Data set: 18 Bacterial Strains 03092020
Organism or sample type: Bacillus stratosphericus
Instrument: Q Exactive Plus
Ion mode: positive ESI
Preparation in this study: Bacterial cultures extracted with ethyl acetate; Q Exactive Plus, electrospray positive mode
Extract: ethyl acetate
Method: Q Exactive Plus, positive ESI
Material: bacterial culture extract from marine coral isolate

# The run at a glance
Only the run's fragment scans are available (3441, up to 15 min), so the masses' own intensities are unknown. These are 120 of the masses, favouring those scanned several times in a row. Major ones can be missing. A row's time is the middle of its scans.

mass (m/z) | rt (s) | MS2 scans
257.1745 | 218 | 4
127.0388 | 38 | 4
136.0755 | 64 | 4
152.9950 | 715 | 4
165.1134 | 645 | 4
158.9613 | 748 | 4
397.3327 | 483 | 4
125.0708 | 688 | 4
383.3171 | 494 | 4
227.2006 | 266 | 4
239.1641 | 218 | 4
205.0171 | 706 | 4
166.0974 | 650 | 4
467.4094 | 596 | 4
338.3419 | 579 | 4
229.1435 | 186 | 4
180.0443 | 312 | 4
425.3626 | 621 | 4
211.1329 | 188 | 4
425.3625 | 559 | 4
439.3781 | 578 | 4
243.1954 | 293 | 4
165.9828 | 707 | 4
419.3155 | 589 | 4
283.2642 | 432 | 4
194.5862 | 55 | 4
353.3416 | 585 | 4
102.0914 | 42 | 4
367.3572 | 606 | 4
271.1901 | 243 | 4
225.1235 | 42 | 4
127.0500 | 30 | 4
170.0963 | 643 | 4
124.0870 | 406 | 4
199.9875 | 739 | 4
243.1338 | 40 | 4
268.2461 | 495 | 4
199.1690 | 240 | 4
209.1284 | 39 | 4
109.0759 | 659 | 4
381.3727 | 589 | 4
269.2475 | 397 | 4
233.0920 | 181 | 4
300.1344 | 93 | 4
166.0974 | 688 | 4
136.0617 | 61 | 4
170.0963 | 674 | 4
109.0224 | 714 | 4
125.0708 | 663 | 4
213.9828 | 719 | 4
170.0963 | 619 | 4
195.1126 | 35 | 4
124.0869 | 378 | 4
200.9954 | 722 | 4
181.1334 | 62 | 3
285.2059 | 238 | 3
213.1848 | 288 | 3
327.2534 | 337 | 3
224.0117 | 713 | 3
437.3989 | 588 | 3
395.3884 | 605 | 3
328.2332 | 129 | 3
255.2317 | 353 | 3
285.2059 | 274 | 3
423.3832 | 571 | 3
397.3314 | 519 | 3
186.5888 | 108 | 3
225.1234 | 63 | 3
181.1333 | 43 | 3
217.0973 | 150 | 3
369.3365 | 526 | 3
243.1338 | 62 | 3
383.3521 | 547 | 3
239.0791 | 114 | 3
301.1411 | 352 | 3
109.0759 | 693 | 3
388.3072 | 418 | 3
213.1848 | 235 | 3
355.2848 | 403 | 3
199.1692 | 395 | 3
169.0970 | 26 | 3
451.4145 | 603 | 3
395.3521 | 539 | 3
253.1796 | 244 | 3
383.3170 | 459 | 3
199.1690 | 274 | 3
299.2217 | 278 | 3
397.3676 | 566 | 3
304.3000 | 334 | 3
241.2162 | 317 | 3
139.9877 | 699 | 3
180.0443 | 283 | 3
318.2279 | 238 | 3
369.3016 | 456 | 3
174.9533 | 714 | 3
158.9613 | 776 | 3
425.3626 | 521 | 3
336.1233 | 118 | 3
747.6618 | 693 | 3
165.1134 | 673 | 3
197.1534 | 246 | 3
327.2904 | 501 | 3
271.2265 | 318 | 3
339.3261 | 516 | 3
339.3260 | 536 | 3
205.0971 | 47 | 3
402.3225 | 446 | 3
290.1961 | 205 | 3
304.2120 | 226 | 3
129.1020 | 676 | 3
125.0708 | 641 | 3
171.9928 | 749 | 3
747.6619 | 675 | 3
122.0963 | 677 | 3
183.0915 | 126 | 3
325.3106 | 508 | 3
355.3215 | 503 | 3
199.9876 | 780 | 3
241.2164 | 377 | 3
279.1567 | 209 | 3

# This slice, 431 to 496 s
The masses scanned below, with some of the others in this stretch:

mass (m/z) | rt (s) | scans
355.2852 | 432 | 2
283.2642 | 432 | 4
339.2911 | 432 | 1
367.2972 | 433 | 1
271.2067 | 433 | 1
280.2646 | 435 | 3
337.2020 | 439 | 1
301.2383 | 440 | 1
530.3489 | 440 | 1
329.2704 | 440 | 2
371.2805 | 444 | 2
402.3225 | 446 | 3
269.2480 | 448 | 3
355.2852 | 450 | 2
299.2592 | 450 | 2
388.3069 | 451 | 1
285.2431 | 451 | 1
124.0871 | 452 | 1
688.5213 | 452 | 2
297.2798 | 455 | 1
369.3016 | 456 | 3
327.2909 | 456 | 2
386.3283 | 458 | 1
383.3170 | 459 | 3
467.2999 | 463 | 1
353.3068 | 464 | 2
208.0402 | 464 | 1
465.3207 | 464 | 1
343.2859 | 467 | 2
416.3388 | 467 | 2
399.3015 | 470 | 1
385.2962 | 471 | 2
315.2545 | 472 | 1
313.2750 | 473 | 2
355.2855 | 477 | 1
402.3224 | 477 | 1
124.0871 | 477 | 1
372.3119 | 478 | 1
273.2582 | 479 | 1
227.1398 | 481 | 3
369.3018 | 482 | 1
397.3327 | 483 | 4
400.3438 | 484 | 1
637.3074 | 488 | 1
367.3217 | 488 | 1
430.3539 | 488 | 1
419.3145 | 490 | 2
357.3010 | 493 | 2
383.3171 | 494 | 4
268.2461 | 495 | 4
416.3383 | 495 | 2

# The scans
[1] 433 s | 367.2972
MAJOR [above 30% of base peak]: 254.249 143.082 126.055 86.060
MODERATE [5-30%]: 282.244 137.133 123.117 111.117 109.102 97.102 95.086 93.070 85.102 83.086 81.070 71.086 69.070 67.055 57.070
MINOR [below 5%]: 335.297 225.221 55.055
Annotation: Small ions: 137.133 C10H17+, 126.055 C6H8NO2+, 123.117 C9H15+, 111.117 C8H15+, 109.102 C8H13+, 97.102 C7H13+, 95.086 C7H11+, 93.070 C7H9+, 86.060 C4H8NO+, 85.102 C6H13+, 83.086 C6H11+, 81.070 C6H9+, 71.086 C5H11+, 69.070 C5H9+, 67.055 C5H7+, 57.070 C4H9+. Tentative formulas, best first: C21H39N2O3+ 0.17. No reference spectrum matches.

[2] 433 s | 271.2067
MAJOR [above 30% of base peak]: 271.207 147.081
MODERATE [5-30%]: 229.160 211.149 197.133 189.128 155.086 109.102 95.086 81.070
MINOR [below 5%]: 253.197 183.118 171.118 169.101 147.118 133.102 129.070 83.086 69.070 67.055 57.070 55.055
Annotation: Ion C19H27O+, likely [M+H]+ of C19H26O; structure open.
Peak formulas, by exact mass:
  55.055 C4H7+
  57.070 C4H9+
  67.055 C5H7+
  69.070 C5H9+
  81.070 C6H9+
  83.086 C6H11+
  95.086 C7H11+
  109.102 C8H13+
  129.070 C10H9+
  133.102 C10H13+
  147.081 C10H11O+
  147.118 C11H15+
  155.086 C12H11+
  169.101 C13H13+
  171.118 C13H15+
  183.118 C14H15+ (loss of C5H12O)
  189.128 C13H17O+ (loss of C6H10)
  197.133 C15H17+ (loss of C4H10O)
  271.207 C19H27O+ precursor
Candidates for C19H26O [M+H]+, with the chance of each:
  CC(C)c1ccc2c(c1)C(=O)CC1C(C)CCCC21C (in silico) (0.18)
  1,1,4a-trimethyl-7-propan-2-yl-3,4-dihydro-2H-fluoren-9-ol, CC(C)c1ccc2c(c1)C(O)=C1C(C)(C)CCCC12C (0.05)
  none of these (0.77)

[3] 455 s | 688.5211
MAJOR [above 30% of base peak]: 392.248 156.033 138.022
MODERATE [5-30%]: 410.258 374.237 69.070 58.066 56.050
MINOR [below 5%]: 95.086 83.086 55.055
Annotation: Small ions: 69.070 C5H9+, 58.066 C3H8N+, 56.050 C3H6N+. No confident formula. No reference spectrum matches.

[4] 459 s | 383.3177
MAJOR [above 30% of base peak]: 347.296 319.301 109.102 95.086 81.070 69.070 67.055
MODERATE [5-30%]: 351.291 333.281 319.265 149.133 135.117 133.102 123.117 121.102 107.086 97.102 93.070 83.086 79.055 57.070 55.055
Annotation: Composition C23H43O4+; not identified further.
Peak formulas, by exact mass:
  55.055 C4H7+
  57.070 C4H9+
  67.055 C5H7+
  69.070 C5H9+
  79.055 C6H7+
  81.070 C6H9+
  83.086 C6H11+
  93.070 C7H9+
  95.086 C7H11+
  97.102 C7H13+
  107.086 C8H11+
  109.102 C8H13+
  121.102 C9H13+
  123.117 C9H15+
  133.102 C10H13+
  135.117 C10H15+
  149.133 C11H17+
  319.265 C21H35O2+
Candidates for C23H44O5 [M+H-H2O]+, with the chance of each:
  12-hydroxytricosanedioic acid, O=C(O)CCCCCCCCCCC(O)CCCCCCCCCCC(=O)O (0.04)
  none of these (0.96)

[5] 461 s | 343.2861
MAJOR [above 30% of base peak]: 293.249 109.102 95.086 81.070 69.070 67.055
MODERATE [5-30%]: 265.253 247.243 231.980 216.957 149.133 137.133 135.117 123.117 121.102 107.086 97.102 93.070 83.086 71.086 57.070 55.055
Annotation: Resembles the [M+CH3OH+H]+ spectrum of Nephromopsic acid (CCCCCCCCCCCCCC1OC(=O)C(C)C1C(=O)O, m/z 359.2792); the precursor differs by -O. (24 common, 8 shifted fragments) Ion C20H39O4+, neutral C19H34O3. The scaffold is a hypothesis.
Peak formulas, by exact mass:
  55.055 C4H7+
  57.070 C4H9+
  67.055 C5H7+
  69.070 C5H9+
  71.086 C5H11+
  81.070 C6H9+
  83.086 C6H11+
  93.070 C7H9+
  95.086 C7H11+
  97.102 C7H13+
  107.086 C8H11+
  109.102 C8H13+
  121.102 C9H13+
  123.117 C9H15+
  135.117 C10H15+
  137.133 C10H17+
  149.133 C11H17+
  247.243 C18H31+
  265.253 C18H33O+ (loss of C2H6O3)
  293.249 C19H33O2+

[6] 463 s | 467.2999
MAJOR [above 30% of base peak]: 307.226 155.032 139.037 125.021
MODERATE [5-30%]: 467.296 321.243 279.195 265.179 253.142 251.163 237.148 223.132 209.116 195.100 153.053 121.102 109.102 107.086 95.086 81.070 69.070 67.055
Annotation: Best ion formula, uncertain: C26H43O7+.

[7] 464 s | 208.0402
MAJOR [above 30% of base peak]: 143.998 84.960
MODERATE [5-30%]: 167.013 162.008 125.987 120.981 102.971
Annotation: Probably not a sample metabolite as such: calcium adduct ion, CaC7H10N3O2+.

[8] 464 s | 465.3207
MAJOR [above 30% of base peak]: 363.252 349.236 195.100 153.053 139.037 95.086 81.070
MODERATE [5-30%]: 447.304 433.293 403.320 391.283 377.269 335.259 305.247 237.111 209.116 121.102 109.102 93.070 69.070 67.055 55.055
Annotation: Small ions: 121.102 C9H13+, 109.102 C8H13+, 95.086 C7H11+, 93.070 C7H9+, 81.070 C6H9+, 69.070 C5H9+, 67.055 C5H7+, 55.055 C4H7+. No confident formula. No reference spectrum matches.

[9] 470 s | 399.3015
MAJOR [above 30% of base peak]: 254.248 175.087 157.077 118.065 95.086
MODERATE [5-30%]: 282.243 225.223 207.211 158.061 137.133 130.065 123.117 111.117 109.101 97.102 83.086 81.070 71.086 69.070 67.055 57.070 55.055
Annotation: Tentative formulas, best first: C25H39N2O2+ 0.83. Top candidate: [M+H]+ of C25H38N2O2. Assuming C25H39N2O2+: fragment formulas: 282.243 C17H32NO2+, 254.248 C16H32NO+, 207.211 C15H27+, 175.087 C10H11N2O+, 158.061 C10H8NO+, 157.077 C10H9N2+, 137.133 C10H17+, 130.065 C9H8N+, 123.117 C9H15+, 118.065 C8H8N+, 111.117 C8H15+, 109.101 C8H13+, 97.102 C7H13+, 95.086 C7H11+, 83.086 C6H11+, 81.070 C6H9+, 71.086 C5H11+, 69.070 C5H9+, 67.055 C5H7+, 57.070 C4H9+, 55.055 C4H7+. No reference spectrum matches.

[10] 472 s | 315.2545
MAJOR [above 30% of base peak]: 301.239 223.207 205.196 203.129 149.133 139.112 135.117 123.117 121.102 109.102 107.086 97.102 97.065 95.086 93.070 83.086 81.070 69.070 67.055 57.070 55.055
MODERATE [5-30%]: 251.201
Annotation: Ion C18H35O4+, likely [M+H]+ of C18H34O4; structure open. Class: Glycerolipids.
Peak formulas, by exact mass:
  55.055 C4H7+
  57.070 C4H9+
  67.055 C5H7+
  69.070 C5H9+
  81.070 C6H9+
  83.086 C6H11+
  93.070 C7H9+
  95.086 C7H11+
  97.065 C6H9O+
  97.102 C7H13+
  107.086 C8H11+
  109.102 C8H13+
  121.102 C9H13+
  123.117 C9H15+
  135.117 C10H15+
  139.112 C9H15O+
  149.133 C11H17+
  203.129 C10H19O4+
  223.207 C15H27O+ (loss of C3H8O3)
  251.201 C16H27O2+
  301.239 C17H33O4+ (loss of CH2)

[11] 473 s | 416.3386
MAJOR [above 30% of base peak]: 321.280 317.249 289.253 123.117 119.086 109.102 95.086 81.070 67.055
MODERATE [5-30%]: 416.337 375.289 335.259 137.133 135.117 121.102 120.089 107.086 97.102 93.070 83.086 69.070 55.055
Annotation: Ion C23H46NO5+, likely [M+NH4]+ of C23H42O5; structure open.
Peak formulas, by exact mass:
  55.055 C4H7+
  67.055 C5H7+
  69.070 C5H9+
  81.070 C6H9+
  83.086 C6H11+
  93.070 C7H9+
  95.086 C7H11+
  97.102 C7H13+
  107.086 C8H11+
  109.102 C8H13+
  119.086 C9H11+
  121.102 C9H13+
  123.117 C9H15+
  135.117 C10H15+
  137.133 C10H17+
  289.253 C20H33O+
  317.249 C21H33O2+
  321.280 C21H37O2+
  335.259 C21H35O3+
  416.337 C23H46NO5+ precursor

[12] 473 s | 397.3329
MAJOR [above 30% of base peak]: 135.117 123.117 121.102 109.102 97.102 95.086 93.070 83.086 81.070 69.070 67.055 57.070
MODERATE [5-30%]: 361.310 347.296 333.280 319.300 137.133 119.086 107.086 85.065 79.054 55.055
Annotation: Composition C24H45O4+; not identified further.
Peak formulas, by exact mass:
  55.055 C4H7+
  57.070 C4H9+
  67.055 C5H7+
  69.070 C5H9+
  79.054 C6H7+
  81.070 C6H9+
  83.086 C6H11+
  85.065 C5H9O+
  93.070 C7H9+
  95.086 C7H11+
  97.102 C7H13+
  107.086 C8H11+
  109.102 C8H13+
  119.086 C9H11+
  121.102 C9H13+
  123.117 C9H15+
  135.117 C10H15+
  137.133 C10H17+
  319.300 C22H39O+ (loss of C2H6O3)
  333.280 C22H37O2+
  347.296 C23H39O2+
  361.310 C24H41O2+ (loss of 2 H2O)

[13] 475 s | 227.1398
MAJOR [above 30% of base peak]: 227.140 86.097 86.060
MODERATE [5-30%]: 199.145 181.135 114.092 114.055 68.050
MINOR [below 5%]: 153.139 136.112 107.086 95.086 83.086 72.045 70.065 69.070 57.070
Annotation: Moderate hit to cyclo(L-Leu-L-4-Hyp), CC(C)CC1NC(=O)C2CC(O)CN2C1=O; C11H18N2O3 as [M+H]+. The formula is firmer than the structure. Class: Organic acids and derivatives / Carboxylic acids and derivatives.
Peak formulas, by exact mass:
  68.050 C4H6N+
  86.060 C4H8NO+
  86.097 C5H12N+
  114.055 C5H8NO2+
  114.092 C6H12NO+
  136.112 C9H14N+ (loss of C2H5NO3)
  153.139 C9H17N2+ (loss of C2H2O3)
  181.135 C10H17N2O+ (loss of CH2O2)
  199.145 C10H19N2O2+ (loss of CO)
  227.140 C11H19N2O3+ precursor

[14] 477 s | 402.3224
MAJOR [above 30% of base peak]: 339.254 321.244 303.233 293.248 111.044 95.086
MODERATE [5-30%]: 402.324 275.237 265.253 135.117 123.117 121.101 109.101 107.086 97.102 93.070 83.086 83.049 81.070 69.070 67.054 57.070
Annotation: Ion C22H44NO5+, likely [M+NH4]+ of C22H40O5; structure open.
Peak formulas, by exact mass:
  57.070 C4H9+
  67.054 C5H7+
  69.070 C5H9+
  81.070 C6H9+
  83.049 C5H7O+
  83.086 C6H11+
  93.070 C7H9+
  95.086 C7H11+
  97.102 C7H13+
  107.086 C8H11+
  109.101 C8H13+
  111.044 C6H7O2+
  121.101 C9H13+
  123.117 C9H15+
  135.117 C10H15+
  265.253 C18H33O+
  275.237 C19H31O+
  293.248 C19H33O2+
  303.233 C20H31O2+
  321.244 C20H33O3+
  339.254 C20H35O4+
  402.324 C22H44NO5+ precursor

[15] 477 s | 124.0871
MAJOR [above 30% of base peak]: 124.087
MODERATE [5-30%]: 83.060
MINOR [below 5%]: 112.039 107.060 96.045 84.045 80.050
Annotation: Composition C6H10N3+; not identified further. Class: Diazines.
Peak formulas, by exact mass:
  80.050 C5H6N+ (loss of CH4N2)
  83.060 C4H7N2+ (loss of C2H3N)
  107.060 C6H7N2+ (loss of NH3)
  124.087 C6H10N3+ precursor

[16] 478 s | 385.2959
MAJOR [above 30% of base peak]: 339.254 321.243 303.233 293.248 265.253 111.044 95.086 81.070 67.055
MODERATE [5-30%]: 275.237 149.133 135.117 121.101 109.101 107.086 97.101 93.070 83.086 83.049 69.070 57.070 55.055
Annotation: Composition C22H41O5+; not identified further.
Peak formulas, by exact mass:
  55.055 C4H7+
  57.070 C4H9+
  67.055 C5H7+
  69.070 C5H9+
  81.070 C6H9+
  83.049 C5H7O+
  83.086 C6H11+
  93.070 C7H9+
  95.086 C7H11+
  97.101 C7H13+
  107.086 C8H11+
  109.101 C8H13+
  111.044 C6H7O2+
  121.101 C9H13+
  135.117 C10H15+
  149.133 C11H17+
  265.253 C18H33O+
  275.237 C19H31O+
  293.248 C19H33O2+ (loss of C3H8O3)
  303.233 C20H31O2+
  321.243 C20H33O3+
  339.254 C20H35O4+ (loss of C2H6O)

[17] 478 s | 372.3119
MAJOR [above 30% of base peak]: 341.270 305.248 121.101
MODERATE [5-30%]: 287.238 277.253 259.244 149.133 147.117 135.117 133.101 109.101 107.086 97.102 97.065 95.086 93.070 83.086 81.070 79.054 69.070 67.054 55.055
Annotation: Ion C21H42NO4+, likely [M+NH4]+ of C21H38O4; structure open.
Peak formulas, by exact mass:
  55.055 C4H7+
  67.054 C5H7+
  69.070 C5H9+
  79.054 C6H7+
  81.070 C6H9+
  83.086 C6H11+
  93.070 C7H9+
  95.086 C7H11+
  97.065 C6H9O+
  97.102 C7H13+
  107.086 C8H11+
  109.101 C8H13+
  121.101 C9H13+
  133.101 C10H13+
  135.117 C10H15+
  147.117 C11H15+
  149.133 C11H17+
  277.253 C19H33O+
  287.238 C20H31O+
  305.248 C20H33O2+
  341.270 C20H37O4+ (loss of CH5N)

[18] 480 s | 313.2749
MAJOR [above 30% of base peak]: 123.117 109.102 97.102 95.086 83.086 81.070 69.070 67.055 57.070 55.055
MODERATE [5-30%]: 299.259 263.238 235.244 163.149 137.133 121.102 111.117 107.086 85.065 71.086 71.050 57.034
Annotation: Composition C19H37O3+; not identified further.
Peak formulas, by exact mass:
  55.055 C4H7+
  57.034 C3H5O+
  57.070 C4H9+
  67.055 C5H7+
  69.070 C5H9+
  71.050 C4H7O+
  71.086 C5H11+
  81.070 C6H9+
  83.086 C6H11+
  85.065 C5H9O+
  95.086 C7H11+
  97.102 C7H13+
  107.086 C8H11+
  109.102 C8H13+
  111.117 C8H15+
  121.102 C9H13+
  123.117 C9H15+
  137.133 C10H17+
  163.149 C12H19+
  263.238 C18H31O+
  299.259 C18H35O3+ (loss of CH2)

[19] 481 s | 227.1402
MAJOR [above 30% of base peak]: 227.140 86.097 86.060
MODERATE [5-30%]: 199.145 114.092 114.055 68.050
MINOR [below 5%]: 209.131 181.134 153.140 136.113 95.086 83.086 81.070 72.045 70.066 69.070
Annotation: C11H18N2O3, [M+H]+: cyclo(L-Leu-L-4-Hyp) or an isomer (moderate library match). CC(C)CC1NC(=O)C2CC(O)CN2C1=O.
Peak formulas, by exact mass:
  68.050 C4H6N+
  86.060 C4H8NO+
  86.097 C5H12N+
  114.055 C5H8NO2+
  114.092 C6H12NO+
  136.113 C9H14N+ (loss of C2H5NO3)
  153.140 C9H17N2+ (loss of C2H2O3)
  181.134 C10H17N2O+ (loss of CH2O2)
  199.145 C10H19N2O2+ (loss of CO)
  227.140 C11H19N2O3+ precursor

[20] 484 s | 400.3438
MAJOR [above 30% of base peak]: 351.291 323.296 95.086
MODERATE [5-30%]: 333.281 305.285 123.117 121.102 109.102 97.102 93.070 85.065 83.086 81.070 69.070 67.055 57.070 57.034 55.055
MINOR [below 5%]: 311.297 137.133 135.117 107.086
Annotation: Ion C23H46NO4+, likely [M+NH4]+ of C23H42O4; structure open.

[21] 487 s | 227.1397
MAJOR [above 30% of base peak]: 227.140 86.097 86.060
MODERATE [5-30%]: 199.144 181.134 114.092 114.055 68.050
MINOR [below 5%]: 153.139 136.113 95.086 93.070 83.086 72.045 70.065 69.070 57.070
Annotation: Level 3: C11H18N2O3 | [M+H]+ | cyclo(L-Leu-L-4-Hyp) or isomer | C(C(C)C)C1NC(=O)C2CC(O)CN2C1=O. Class: Organic acids and derivatives / Carboxylic acids and derivatives.
Peak formulas, by exact mass:
  68.050 C4H6N+
  86.060 C4H8NO+
  86.097 C5H12N+
  114.055 C5H8NO2+
  114.092 C6H12NO+
  136.113 C9H14N+ (loss of C2H5NO3)
  153.139 C9H17N2+ (loss of C2H2O3)
  181.134 C10H17N2O+ (loss of CH2O2)
  199.144 C10H19N2O2+ (loss of CO)
  227.140 C11H19N2O3+ precursor

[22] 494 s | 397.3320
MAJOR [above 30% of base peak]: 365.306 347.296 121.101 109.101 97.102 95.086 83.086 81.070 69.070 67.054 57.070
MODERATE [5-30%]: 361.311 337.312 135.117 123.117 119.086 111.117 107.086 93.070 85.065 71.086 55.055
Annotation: Ion C24H45O4+, likely [M+H]+ of C24H44O4; structure open.
Peak formulas, by exact mass:
  55.055 C4H7+
  57.070 C4H9+
  67.054 C5H7+
  69.070 C5H9+
  71.086 C5H11+
  81.070 C6H9+
  83.086 C6H11+
  85.065 C5H9O+
  93.070 C7H9+
  95.086 C7H11+
  97.102 C7H13+
  107.086 C8H11+
  109.101 C8H13+
  111.117 C8H15+
  119.086 C9H11+
  121.101 C9H13+
  123.117 C9H15+
  135.117 C10H15+
  347.296 C23H39O2+
  361.311 C24H41O2+ (loss of 2 H2O)
  365.306 C23H41O3+ (loss of CH4O)
Candidates for C24H44O4 [M+H]+, with the chance of each:
  dimethyl (E)-docos-11-enedioate, COC(=O)CCCCCCCCCC=CCCCCCCCCCC(=O)OC (0.44)
  none of these (0.56)

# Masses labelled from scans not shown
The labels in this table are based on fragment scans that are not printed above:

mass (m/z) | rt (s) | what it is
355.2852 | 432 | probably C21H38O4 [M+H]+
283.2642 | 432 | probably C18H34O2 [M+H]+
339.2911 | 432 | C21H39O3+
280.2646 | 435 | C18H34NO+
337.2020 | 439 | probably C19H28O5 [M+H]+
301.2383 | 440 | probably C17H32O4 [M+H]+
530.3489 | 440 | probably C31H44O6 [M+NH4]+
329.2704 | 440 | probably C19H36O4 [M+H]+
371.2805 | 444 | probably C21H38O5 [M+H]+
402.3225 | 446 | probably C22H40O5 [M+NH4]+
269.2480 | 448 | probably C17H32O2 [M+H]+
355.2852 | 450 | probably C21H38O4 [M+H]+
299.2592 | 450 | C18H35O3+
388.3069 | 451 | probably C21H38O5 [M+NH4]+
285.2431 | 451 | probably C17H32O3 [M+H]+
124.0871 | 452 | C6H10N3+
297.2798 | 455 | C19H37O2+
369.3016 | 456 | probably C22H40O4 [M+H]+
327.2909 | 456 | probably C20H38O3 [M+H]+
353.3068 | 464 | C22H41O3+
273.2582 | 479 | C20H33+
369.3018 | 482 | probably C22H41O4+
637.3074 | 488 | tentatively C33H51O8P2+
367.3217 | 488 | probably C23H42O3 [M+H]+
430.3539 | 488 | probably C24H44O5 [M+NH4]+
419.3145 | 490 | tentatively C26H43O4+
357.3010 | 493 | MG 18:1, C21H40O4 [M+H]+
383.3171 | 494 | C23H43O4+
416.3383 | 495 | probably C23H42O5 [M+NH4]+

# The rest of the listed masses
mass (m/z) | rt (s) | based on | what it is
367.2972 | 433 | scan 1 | unknown
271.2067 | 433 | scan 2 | probably C19H26O [M+H]+
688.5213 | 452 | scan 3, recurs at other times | unknown (perhaps background, or a peak's tail)
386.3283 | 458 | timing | probably [M+NH4]+ of the molecule that gives 369.3016 (C22H40O4)
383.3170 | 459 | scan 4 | C23H43O4+
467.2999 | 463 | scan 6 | tentatively C26H43O7+
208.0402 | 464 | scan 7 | probably a calcium adduct ion
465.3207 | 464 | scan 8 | unknown
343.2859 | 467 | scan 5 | probably C19H34O3 [M+CH3OH+H]+
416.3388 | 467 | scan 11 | probably C23H42O5 [M+NH4]+
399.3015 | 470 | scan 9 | unknown
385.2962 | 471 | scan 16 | C22H41O5+
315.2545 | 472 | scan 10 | probably C18H34O4 [M+H]+
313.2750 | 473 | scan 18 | C19H37O3+
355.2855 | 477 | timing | probably [M+H]+ of the molecule that gives 372.3119 (C21H38O4)
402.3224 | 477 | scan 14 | probably C22H40O5 [M+NH4]+
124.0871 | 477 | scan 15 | C6H10N3+
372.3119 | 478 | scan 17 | probably C21H38O4 [M+NH4]+
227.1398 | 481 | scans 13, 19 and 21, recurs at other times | tentatively cyclo(L-Leu-L-4-Hyp) or an isomer, C11H18N2O3 [M+H]+ (perhaps background, or a peak's tail)
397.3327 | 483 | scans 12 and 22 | probably C24H44O4 [M+H]+
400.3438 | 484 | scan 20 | probably C23H42O4 [M+NH4]+
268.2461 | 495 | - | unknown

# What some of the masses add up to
- At 456 s, 2 masses probably come from one molecule, C22H40O4: 369.3016 [M+H]+ and 386.3283 [M+NH4]+.
- At 478 s, 2 masses probably come from one molecule, C21H38O4: 372.3119 [M+NH4]+ and 355.2855 [M+H]+.